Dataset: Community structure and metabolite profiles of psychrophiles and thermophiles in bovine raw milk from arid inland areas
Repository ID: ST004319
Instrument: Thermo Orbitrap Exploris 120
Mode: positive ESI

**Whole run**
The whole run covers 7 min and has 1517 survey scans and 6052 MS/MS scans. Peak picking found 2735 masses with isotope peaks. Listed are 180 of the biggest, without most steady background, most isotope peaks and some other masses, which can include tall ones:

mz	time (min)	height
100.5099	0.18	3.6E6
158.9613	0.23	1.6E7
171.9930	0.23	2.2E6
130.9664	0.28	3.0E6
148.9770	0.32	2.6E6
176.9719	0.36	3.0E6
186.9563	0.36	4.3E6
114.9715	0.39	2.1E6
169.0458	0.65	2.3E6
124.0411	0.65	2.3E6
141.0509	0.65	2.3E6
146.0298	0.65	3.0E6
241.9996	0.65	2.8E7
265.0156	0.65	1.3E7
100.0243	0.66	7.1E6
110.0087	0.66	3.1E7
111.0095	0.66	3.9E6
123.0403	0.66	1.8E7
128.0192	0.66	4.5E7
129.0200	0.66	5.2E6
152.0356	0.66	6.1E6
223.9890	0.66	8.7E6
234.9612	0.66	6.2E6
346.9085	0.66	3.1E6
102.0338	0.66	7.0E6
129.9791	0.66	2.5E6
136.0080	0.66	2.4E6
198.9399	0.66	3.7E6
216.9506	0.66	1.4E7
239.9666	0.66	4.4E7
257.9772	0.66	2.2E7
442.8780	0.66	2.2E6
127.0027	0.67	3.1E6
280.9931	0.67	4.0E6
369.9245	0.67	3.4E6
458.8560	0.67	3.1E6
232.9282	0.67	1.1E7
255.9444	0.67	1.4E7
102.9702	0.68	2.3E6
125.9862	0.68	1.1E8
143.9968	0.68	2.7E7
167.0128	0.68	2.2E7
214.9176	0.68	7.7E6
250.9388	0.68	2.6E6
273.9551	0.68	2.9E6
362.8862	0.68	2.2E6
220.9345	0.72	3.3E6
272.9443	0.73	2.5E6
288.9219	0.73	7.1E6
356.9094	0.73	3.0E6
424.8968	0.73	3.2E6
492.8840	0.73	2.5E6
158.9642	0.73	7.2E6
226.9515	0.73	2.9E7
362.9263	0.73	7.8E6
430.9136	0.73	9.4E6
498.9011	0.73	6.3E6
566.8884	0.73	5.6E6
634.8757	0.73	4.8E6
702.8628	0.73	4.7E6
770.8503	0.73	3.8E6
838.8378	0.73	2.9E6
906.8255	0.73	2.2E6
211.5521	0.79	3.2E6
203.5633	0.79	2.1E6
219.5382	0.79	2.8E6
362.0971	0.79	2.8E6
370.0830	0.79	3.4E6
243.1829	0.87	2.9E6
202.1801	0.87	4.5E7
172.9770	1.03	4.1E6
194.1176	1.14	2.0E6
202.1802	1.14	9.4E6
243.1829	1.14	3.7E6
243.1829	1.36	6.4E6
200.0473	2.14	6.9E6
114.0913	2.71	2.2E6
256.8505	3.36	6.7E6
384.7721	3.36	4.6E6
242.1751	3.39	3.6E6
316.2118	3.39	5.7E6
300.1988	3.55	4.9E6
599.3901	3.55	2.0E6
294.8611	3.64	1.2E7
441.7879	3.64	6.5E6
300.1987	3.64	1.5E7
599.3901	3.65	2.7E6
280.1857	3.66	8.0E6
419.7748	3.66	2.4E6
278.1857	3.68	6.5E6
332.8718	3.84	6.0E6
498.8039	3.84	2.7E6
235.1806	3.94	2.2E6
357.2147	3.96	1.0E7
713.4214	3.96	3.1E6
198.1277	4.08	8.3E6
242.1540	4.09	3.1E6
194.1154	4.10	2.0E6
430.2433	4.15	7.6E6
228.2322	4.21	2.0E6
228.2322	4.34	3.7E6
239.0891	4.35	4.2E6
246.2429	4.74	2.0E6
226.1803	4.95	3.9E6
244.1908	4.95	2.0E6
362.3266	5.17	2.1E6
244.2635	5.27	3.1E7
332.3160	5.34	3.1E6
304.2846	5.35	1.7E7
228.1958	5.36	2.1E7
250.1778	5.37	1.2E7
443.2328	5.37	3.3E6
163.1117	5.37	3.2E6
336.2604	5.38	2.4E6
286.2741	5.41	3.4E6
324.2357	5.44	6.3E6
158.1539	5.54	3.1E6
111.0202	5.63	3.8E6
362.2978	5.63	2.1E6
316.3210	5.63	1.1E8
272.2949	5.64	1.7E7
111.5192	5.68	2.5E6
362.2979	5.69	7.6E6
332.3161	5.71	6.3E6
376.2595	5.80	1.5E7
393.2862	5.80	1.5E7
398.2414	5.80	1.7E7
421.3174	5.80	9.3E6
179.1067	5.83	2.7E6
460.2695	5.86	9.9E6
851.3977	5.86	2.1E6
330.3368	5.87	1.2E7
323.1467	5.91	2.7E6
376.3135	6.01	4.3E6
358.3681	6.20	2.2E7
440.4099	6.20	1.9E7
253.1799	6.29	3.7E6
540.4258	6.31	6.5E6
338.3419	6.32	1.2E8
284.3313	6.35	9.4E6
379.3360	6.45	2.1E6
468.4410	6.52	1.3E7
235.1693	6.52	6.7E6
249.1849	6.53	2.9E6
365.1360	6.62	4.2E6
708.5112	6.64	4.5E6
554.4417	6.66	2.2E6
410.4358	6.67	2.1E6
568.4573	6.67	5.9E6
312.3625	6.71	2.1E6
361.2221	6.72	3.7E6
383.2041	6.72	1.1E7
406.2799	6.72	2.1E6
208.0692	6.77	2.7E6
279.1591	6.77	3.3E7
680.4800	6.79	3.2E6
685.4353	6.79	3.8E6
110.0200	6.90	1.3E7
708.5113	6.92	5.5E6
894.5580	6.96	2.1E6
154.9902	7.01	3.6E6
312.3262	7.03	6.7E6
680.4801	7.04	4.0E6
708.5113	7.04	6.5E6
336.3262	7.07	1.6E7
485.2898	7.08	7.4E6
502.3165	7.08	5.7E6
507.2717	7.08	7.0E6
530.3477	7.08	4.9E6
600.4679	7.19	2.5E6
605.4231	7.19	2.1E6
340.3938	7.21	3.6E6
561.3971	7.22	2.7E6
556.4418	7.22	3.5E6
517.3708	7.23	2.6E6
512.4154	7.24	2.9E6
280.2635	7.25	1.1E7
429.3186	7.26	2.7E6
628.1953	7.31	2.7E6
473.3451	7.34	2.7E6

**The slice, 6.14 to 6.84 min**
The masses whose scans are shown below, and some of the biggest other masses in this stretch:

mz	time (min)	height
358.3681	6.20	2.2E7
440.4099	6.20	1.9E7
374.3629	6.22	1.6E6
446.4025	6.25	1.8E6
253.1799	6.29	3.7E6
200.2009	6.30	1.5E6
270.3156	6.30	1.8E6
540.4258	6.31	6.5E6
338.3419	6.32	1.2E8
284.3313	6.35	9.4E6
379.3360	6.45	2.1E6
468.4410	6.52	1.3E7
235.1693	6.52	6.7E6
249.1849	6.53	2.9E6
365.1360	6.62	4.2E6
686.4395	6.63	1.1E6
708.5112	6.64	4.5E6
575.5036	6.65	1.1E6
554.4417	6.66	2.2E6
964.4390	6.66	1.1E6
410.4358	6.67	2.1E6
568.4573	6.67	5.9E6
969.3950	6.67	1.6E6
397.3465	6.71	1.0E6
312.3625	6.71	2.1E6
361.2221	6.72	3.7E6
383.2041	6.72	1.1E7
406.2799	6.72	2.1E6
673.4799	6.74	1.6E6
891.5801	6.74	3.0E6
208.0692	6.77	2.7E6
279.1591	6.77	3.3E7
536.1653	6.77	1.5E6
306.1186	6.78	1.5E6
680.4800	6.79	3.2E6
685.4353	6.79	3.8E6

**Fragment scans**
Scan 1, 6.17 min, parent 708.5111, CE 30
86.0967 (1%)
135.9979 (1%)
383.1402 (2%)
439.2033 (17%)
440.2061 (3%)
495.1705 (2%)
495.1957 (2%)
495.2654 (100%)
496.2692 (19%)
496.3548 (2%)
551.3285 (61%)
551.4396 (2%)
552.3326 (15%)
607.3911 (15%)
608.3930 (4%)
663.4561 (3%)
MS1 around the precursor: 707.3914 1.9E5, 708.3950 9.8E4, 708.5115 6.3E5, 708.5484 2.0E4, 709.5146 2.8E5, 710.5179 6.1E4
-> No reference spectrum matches. Formula candidates: C44H71NO4P+ 0.35.

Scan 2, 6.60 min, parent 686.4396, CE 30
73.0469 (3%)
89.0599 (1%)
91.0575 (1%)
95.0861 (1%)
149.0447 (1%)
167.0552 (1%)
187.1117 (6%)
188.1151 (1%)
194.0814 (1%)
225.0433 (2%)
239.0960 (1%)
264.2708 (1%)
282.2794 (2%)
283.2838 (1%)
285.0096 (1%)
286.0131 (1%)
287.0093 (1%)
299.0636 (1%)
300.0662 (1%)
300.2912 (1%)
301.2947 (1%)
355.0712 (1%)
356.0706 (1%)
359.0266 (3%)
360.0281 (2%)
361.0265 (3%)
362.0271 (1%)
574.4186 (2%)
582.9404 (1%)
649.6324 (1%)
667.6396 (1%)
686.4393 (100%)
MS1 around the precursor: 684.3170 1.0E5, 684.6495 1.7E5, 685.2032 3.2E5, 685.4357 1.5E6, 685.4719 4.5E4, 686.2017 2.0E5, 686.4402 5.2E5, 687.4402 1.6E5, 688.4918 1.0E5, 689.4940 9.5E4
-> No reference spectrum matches. Formula: undetermined. Fragments with one fitting formula: 149.0447 C5H9O5+, 89.0599 C4H9O2+.

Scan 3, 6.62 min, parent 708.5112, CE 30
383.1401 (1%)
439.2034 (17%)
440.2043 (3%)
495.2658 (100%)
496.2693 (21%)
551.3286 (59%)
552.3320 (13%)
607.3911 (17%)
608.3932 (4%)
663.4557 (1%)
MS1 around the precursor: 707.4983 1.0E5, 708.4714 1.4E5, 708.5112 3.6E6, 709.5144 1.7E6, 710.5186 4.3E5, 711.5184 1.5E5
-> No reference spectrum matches. Formula candidates: C44H71NO4P+ 0.33.

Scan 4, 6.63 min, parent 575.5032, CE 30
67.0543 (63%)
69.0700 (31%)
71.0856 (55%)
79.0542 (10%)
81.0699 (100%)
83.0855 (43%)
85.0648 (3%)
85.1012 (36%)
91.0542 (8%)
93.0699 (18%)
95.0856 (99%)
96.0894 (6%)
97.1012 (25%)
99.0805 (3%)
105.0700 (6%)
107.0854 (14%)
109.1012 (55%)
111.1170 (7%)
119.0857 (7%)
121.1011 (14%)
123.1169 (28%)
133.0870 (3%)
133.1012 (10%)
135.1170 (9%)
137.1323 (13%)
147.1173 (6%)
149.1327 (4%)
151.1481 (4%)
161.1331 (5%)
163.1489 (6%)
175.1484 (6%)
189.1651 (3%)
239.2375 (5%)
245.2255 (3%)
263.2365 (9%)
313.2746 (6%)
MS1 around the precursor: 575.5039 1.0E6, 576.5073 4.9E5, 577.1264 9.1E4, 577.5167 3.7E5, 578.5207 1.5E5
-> Ion formula C37H67O4+; adduct and structure open.
Fragment ions: m/z 313.2746 C19H37O3+; m/z 263.2365 C18H31O+; m/z 239.2375 C16H31O+; m/z 175.1484 C13H19+; m/z 163.1489 C12H19+; m/z 161.1331 C12H17+; m/z 151.1481 C11H19+; m/z 149.1327 C11H17+; m/z 147.1173 C11H15+; m/z 137.1323 C10H17+; m/z 135.1170 C10H15+; m/z 133.1012 C10H13+; m/z 123.1169 C9H15+; m/z 121.1011 C9H13+; m/z 119.0857 C9H11+; m/z 111.1170 C8H15+; m/z 109.1012 C8H13+; m/z 107.0854 C8H11+; m/z 105.0700 C8H9+; m/z 97.1012 C7H13+; m/z 95.0856 C7H11+; m/z 93.0699 C7H9+; m/z 91.0542 C7H7+; m/z 85.1012 C6H13+; m/z 83.0855 C6H11+; m/z 81.0699 C6H9+; m/z 79.0542 C6H7+; m/z 71.0856 C5H11+; m/z 69.0700 C5H9+; m/z 67.0543 C5H7+

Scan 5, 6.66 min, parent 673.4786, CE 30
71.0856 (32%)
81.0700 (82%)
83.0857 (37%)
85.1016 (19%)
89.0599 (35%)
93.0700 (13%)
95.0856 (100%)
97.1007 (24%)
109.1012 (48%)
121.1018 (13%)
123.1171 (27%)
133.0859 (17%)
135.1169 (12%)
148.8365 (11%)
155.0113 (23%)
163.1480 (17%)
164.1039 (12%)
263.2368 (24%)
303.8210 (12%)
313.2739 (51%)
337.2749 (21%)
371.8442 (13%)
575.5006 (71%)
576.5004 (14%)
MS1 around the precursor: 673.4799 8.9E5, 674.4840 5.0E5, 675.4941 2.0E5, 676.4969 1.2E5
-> Likely formula C37H69O8P ([M+H]+, ion C37H70O8P+).
Fragment ions: m/z 337.2749 C21H37O3+; m/z 313.2739 C19H37O3+; m/z 263.2368 C18H31O+; m/z 163.1480 C12H19+; m/z 155.0113 C3H8O5P+; m/z 135.1169 C10H15+; m/z 123.1171 C9H15+; m/z 121.1018 C9H13+; m/z 109.1012 C8H13+; m/z 97.1007 C7H13+; m/z 95.0856 C7H11+; m/z 93.0700 C7H9+; m/z 85.1016 C6H13+; m/z 83.0857 C6H11+; m/z 81.0700 C6H9+; m/z 71.0856 C5H11+

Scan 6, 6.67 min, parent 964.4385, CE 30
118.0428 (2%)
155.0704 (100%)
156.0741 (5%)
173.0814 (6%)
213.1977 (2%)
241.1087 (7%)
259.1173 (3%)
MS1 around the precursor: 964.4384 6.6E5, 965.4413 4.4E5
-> Likely formula C44H66O22 ([M+NH4]+, ion C44H70NO22+). Another ion of the same compound would help confirm this.
Fragment ions: m/z 173.0814 C8H13O4+; m/z 155.0704 C8H11O3+

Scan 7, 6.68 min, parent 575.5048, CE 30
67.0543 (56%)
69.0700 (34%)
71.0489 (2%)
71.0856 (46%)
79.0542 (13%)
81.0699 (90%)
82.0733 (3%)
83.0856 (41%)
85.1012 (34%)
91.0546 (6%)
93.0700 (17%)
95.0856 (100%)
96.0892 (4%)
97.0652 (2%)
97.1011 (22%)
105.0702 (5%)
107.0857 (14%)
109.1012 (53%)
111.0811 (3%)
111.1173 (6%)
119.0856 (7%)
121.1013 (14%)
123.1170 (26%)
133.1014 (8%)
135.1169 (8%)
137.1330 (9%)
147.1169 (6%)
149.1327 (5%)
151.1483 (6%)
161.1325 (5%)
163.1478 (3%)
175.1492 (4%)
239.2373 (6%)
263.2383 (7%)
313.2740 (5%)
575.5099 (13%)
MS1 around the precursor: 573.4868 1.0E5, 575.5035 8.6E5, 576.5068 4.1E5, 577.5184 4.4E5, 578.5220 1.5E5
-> Ion formula C37H67O4+; adduct and structure open.
Fragment ions: m/z 575.5099 precursor; m/z 313.2740 C19H37O3+; m/z 239.2373 C16H31O+; m/z 161.1325 C12H17+; m/z 151.1483 C11H19+; m/z 149.1327 C11H17+; m/z 147.1169 C11H15+; m/z 137.1330 C10H17+; m/z 135.1169 C10H15+; m/z 133.1014 C10H13+; m/z 123.1170 C9H15+; m/z 121.1013 C9H13+; m/z 119.0856 C9H11+; m/z 111.1173 C8H15+; m/z 109.1012 C8H13+; m/z 107.0857 C8H11+; m/z 105.0702 C8H9+; m/z 97.1011 C7H13+; m/z 95.0856 C7H11+; m/z 93.0700 C7H9+; m/z 91.0546 C7H7+; m/z 85.1012 C6H13+; m/z 83.0856 C6H11+; m/z 81.0699 C6H9+; m/z 79.0542 C6H7+; m/z 71.0856 C5H11+; m/z 69.0700 C5H9+; m/z 67.0543 C5H7+

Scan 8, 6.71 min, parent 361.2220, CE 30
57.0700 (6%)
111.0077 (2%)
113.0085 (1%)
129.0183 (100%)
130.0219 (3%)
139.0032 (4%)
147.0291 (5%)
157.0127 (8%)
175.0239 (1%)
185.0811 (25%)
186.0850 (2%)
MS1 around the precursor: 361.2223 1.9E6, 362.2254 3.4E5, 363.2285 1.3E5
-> C18H32O7, seen as [M+H]+. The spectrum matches Tributyl citrate, CCCCOC(=O)CC(O)(CC(=O)OCCCC)C(=O)OCCCC (MSI level 2).
Fragment ions: m/z 185.0811 C9H13O4+ (C9H20O3 lost); m/z 157.0127 C6H5O5+; m/z 129.0183 C5H5O4+; m/z 111.0077 C5H3O3+; m/z 57.0700 C4H9+ (*CCCC)

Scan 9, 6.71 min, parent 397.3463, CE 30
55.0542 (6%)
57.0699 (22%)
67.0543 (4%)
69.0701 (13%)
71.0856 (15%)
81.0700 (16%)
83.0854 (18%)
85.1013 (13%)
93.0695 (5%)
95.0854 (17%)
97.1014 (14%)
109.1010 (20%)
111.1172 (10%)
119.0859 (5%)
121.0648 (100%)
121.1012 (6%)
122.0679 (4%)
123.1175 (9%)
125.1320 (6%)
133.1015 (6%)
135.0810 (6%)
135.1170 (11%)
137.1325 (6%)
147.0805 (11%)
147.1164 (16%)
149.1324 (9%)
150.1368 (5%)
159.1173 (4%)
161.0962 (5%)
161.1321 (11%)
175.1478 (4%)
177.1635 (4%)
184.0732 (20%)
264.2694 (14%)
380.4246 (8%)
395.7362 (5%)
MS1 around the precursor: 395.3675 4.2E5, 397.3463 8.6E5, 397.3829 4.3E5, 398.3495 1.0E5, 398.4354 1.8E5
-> Likely formula C28H44O ([M+H]+, ion C28H45O+).
Structure candidates for C28H44O [M+H]+, most likely first: 0.10 CC(C)C(C)CCC(C)C1CCC2C3CCC4=CC(=O)C=CC4(C)C3CCC12C (in silico); 0.06 CCC(CCC(C)C1CCC2C1CCC1C2CCC2=CC(=O)C=CC21C)C(C)C; 0.84 not listed
Fragment ions: m/z 177.1635 C13H21+; m/z 175.1478 C13H19+; m/z 161.1321 C12H17+; m/z 161.0962 C11H13O+; m/z 159.1173 C12H15+; m/z 149.1324 C11H17+; m/z 147.1164 C11H15+; m/z 147.0805 C10H11O+; m/z 137.1325 C10H17+; m/z 135.1170 C10H15+; m/z 135.0810 C9H11O+; m/z 133.1015 C10H13+; m/z 125.1320 C9H17+; m/z 123.1175 C9H15+; m/z 121.1012 C9H13+; m/z 121.0648 C8H9O+; m/z 119.0859 C9H11+; m/z 111.1172 C8H15+; m/z 109.1010 C8H13+; m/z 97.1014 C7H13+; m/z 95.0854 C7H11+; m/z 93.0695 C7H9+; m/z 85.1013 C6H13+; m/z 83.0854 C6H11+; m/z 81.0700 C6H9+; m/z 71.0856 C5H11+; m/z 69.0701 C5H9+; m/z 67.0543 C5H7+; m/z 57.0699 C4H9+; m/z 55.0542 C4H7+

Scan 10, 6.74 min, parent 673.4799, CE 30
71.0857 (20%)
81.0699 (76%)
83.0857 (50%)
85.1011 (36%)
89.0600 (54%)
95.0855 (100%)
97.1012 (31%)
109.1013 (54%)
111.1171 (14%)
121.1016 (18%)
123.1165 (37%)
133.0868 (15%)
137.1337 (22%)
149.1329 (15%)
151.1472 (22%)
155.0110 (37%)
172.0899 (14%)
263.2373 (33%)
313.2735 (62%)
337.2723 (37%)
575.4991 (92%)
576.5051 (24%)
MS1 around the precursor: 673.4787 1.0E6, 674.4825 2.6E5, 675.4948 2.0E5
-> Likely formula C37H69O8P ([M+H]+, ion C37H70O8P+).
Fragment ions: m/z 313.2735 C19H37O3+; m/z 263.2373 C18H31O+; m/z 155.0110 C3H8O5P+; m/z 151.1472 C11H19+; m/z 149.1329 C11H17+; m/z 123.1165 C9H15+; m/z 121.1016 C9H13+; m/z 111.1171 C8H15+; m/z 109.1013 C8H13+; m/z 97.1012 C7H13+; m/z 95.0855 C7H11+; m/z 85.1011 C6H13+; m/z 83.0857 C6H11+; m/z 81.0699 C6H9+; m/z 71.0857 C5H11+

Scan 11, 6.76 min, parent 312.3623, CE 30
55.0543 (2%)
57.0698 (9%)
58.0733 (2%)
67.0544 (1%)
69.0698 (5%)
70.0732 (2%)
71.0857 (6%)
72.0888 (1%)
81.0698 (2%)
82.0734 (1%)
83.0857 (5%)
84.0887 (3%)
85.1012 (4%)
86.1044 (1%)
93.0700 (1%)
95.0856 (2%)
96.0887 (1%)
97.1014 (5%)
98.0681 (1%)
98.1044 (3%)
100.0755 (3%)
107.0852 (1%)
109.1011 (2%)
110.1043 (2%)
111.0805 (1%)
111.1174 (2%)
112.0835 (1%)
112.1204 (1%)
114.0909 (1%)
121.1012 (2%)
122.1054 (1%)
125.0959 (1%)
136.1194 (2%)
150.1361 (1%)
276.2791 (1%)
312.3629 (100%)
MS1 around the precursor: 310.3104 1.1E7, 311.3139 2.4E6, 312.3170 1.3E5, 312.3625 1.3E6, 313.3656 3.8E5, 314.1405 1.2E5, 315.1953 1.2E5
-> Best ion formula, uncertain: C21H46N+. This scan alone may not settle the call.

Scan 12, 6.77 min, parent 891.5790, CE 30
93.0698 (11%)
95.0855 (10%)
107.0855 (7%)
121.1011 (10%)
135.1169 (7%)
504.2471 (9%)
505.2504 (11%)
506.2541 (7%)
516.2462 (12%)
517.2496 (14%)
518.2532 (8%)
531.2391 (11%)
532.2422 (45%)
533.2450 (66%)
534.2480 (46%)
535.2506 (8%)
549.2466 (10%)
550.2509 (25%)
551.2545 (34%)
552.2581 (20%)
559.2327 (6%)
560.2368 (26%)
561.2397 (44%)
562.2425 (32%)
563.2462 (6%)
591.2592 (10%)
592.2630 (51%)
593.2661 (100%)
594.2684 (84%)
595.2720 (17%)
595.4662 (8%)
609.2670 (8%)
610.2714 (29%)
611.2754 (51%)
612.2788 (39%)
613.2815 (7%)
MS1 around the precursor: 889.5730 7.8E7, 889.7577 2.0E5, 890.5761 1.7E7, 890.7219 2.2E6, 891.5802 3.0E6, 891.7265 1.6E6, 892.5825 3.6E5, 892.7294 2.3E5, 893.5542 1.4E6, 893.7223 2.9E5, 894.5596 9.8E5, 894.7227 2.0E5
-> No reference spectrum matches. Formula: undetermined. Fragments with one fitting formula: 135.1169 C10H15+, 121.1011 C9H13+, 107.0855 C8H11+, 95.0855 C7H11+, 93.0698 C7H9+.

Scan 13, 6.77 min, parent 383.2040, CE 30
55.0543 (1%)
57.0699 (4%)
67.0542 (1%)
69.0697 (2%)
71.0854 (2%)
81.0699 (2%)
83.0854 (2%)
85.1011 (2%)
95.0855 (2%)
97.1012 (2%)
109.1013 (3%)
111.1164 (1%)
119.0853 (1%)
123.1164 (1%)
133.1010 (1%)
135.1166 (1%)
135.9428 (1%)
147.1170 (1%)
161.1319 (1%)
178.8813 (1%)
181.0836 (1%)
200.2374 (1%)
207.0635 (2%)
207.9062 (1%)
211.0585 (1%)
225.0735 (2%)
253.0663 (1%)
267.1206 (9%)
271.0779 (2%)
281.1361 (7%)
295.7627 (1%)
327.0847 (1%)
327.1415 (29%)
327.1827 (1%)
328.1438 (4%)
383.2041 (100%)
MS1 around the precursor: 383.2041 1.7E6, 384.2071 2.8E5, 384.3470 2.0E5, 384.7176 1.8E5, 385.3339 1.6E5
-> Appears at about the same time as scan 8, and the two masses fit one molecule, C18H32O7, as [M+H]+ there and [M+Na]+ here. [M+Na]+ of C18H32O7, probably Tributyl citrate, CCCCOC(=O)CC(O)(CC(=O)OCCCC)C(=O)OCCCC.
Structure candidates for C18H32O7 [M+Na]+, most likely first: 0.85 Tributyl citrate, CCCCOC(=O)CC(O)(CC(=O)OCCCC)C(=O)OCCCC; 0.06 tris(2-methylpropyl) 2-hydroxypropane-1,2,3-tricarboxylate, CC(C)COC(=O)CC(O)(CC(=O)OCC(C)C)C(=O)OCC(C)C; 0.09 not listed
Fragment ions: m/z 383.2041 precursor; m/z 327.1415 C14H24NaO7+ (C4H8 lost); m/z 281.1361 C13H22NaO5+ (C5H10O2 lost); m/z 271.0779 C10H16NaO7+ (C8H16 lost); m/z 267.1206 C12H20NaO5+ (C6H12O2 lost); m/z 225.0735 C9H14NaO5+ (C9H18O2 lost); m/z 207.0635 C9H12NaO4+ (C9H20O3 lost); m/z 109.1013 C8H13+; m/z 97.1012 C7H13+; m/z 95.0855 C7H11+; m/z 85.1011 C6H13+; m/z 83.0854 C6H11+; m/z 81.0699 C6H9+; m/z 71.0854 C5H11+; m/z 69.0697 C5H9+; m/z 57.0699 C4H9+ (*CCCC)

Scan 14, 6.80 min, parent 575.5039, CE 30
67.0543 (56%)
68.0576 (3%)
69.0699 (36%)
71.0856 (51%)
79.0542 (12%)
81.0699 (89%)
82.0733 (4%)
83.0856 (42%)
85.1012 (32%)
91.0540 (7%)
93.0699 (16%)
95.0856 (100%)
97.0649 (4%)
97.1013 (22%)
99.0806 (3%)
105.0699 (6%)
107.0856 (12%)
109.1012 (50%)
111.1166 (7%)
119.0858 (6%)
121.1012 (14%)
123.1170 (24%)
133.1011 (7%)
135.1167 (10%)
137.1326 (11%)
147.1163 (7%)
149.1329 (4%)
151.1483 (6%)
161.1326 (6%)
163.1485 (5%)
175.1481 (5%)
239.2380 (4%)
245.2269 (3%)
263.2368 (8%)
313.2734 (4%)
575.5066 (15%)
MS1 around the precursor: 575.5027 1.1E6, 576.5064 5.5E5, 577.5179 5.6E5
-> Ion formula C37H67O4+; adduct and structure open.
Fragment ions: m/z 575.5066 precursor; m/z 313.2734 C19H37O3+; m/z 263.2368 C18H31O+; m/z 175.1481 C13H19+; m/z 163.1485 C12H19+; m/z 161.1326 C12H17+; m/z 151.1483 C11H19+; m/z 149.1329 C11H17+; m/z 147.1163 C11H15+; m/z 137.1326 C10H17+; m/z 135.1167 C10H15+; m/z 133.1011 C10H13+; m/z 123.1170 C9H15+; m/z 121.1012 C9H13+; m/z 119.0858 C9H11+; m/z 111.1166 C8H15+; m/z 109.1012 C8H13+; m/z 107.0856 C8H11+; m/z 105.0699 C8H9+; m/z 97.1013 C7H13+; m/z 95.0856 C7H11+; m/z 93.0699 C7H9+; m/z 91.0540 C7H7+; m/z 85.1012 C6H13+; m/z 83.0856 C6H11+; m/z 81.0699 C6H9+; m/z 79.0542 C6H7+; m/z 71.0856 C5H11+; m/z 69.0699 C5H9+; m/z 67.0543 C5H7+

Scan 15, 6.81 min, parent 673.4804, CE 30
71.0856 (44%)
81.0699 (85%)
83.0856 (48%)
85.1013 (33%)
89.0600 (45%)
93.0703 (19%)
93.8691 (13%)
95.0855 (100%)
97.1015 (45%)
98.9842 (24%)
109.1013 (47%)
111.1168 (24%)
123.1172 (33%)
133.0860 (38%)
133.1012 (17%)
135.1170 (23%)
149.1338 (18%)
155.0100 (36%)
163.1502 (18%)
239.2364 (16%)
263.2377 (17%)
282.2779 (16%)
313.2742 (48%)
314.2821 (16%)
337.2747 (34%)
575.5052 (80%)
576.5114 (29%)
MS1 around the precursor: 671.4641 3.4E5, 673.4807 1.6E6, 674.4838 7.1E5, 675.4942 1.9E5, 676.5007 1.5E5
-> Likely formula C37H69O8P ([M+H]+, ion C37H70O8P+). Class: Glycerophospholipids.
Fragment ions: m/z 575.5052 C37H67O4+ (H3PO4 lost); m/z 337.2747 C21H37O3+; m/z 313.2742 C19H37O3+; m/z 263.2377 C18H31O+; m/z 239.2364 C16H31O+; m/z 155.0100 C3H8O5P+; m/z 135.1170 C10H15+; m/z 133.1012 C10H13+; m/z 123.1172 C9H15+; m/z 111.1168 C8H15+; m/z 109.1013 C8H13+; m/z 98.9842 H4O4P+; m/z 97.1015 C7H13+; m/z 95.0855 C7H11+; m/z 93.0703 C7H9+; m/z 85.1013 C6H13+; m/z 83.0856 C6H11+; m/z 81.0699 C6H9+; m/z 71.0856 C5H11+

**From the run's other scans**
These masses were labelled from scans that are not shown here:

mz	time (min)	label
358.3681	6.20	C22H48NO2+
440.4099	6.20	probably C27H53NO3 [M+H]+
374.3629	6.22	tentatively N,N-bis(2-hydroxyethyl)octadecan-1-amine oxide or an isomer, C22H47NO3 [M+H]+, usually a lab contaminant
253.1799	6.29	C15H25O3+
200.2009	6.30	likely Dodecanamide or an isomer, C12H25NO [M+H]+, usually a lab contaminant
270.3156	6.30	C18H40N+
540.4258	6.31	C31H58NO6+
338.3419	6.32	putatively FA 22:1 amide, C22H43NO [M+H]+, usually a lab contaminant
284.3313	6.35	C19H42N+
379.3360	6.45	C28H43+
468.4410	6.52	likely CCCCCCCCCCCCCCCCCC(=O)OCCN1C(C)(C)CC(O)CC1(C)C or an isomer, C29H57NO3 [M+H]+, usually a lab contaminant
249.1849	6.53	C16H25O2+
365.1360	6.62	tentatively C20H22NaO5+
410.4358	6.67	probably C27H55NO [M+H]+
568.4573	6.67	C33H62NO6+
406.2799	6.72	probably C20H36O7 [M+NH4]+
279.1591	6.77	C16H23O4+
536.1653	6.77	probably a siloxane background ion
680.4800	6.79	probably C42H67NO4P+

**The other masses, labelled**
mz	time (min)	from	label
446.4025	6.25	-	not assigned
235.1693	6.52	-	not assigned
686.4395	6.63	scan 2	not assigned
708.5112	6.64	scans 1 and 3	not assigned
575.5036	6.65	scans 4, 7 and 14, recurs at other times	C37H67O4+ (perhaps background, or a peak's tail)
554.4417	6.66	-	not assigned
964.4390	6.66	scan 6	probably C44H66O22 [M+NH4]+
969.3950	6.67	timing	probably [M+Na]+ of the molecule that gives 964.4390 (C44H66O22)
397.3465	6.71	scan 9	probably C28H44O [M+H]+
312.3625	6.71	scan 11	tentatively C21H46N+
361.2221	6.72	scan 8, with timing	probably [M+H]+ of the molecule that gives 383.2041 (likely Tributyl citrate), usually a lab contaminant
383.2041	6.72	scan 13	likely Tributyl citrate, C18H32O7 [M+Na]+, usually a lab contaminant
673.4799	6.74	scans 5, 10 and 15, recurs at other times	probably C37H69O8P [M+H]+ (perhaps background, or a peak's tail)
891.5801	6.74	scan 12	not assigned
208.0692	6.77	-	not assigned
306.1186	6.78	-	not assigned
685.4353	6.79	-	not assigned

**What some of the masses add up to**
- At 6.66 min, 2 masses probably come from one molecule, C44H66O22: 964.4390 [M+NH4]+ and 969.3950 [M+Na]+.
- At 6.72 min, 2 masses probably come from one molecule, likely Tributyl citrate (C18H32O7), usually a lab contaminant: 383.2041 [M+Na]+ and 361.2221 [M+H]+.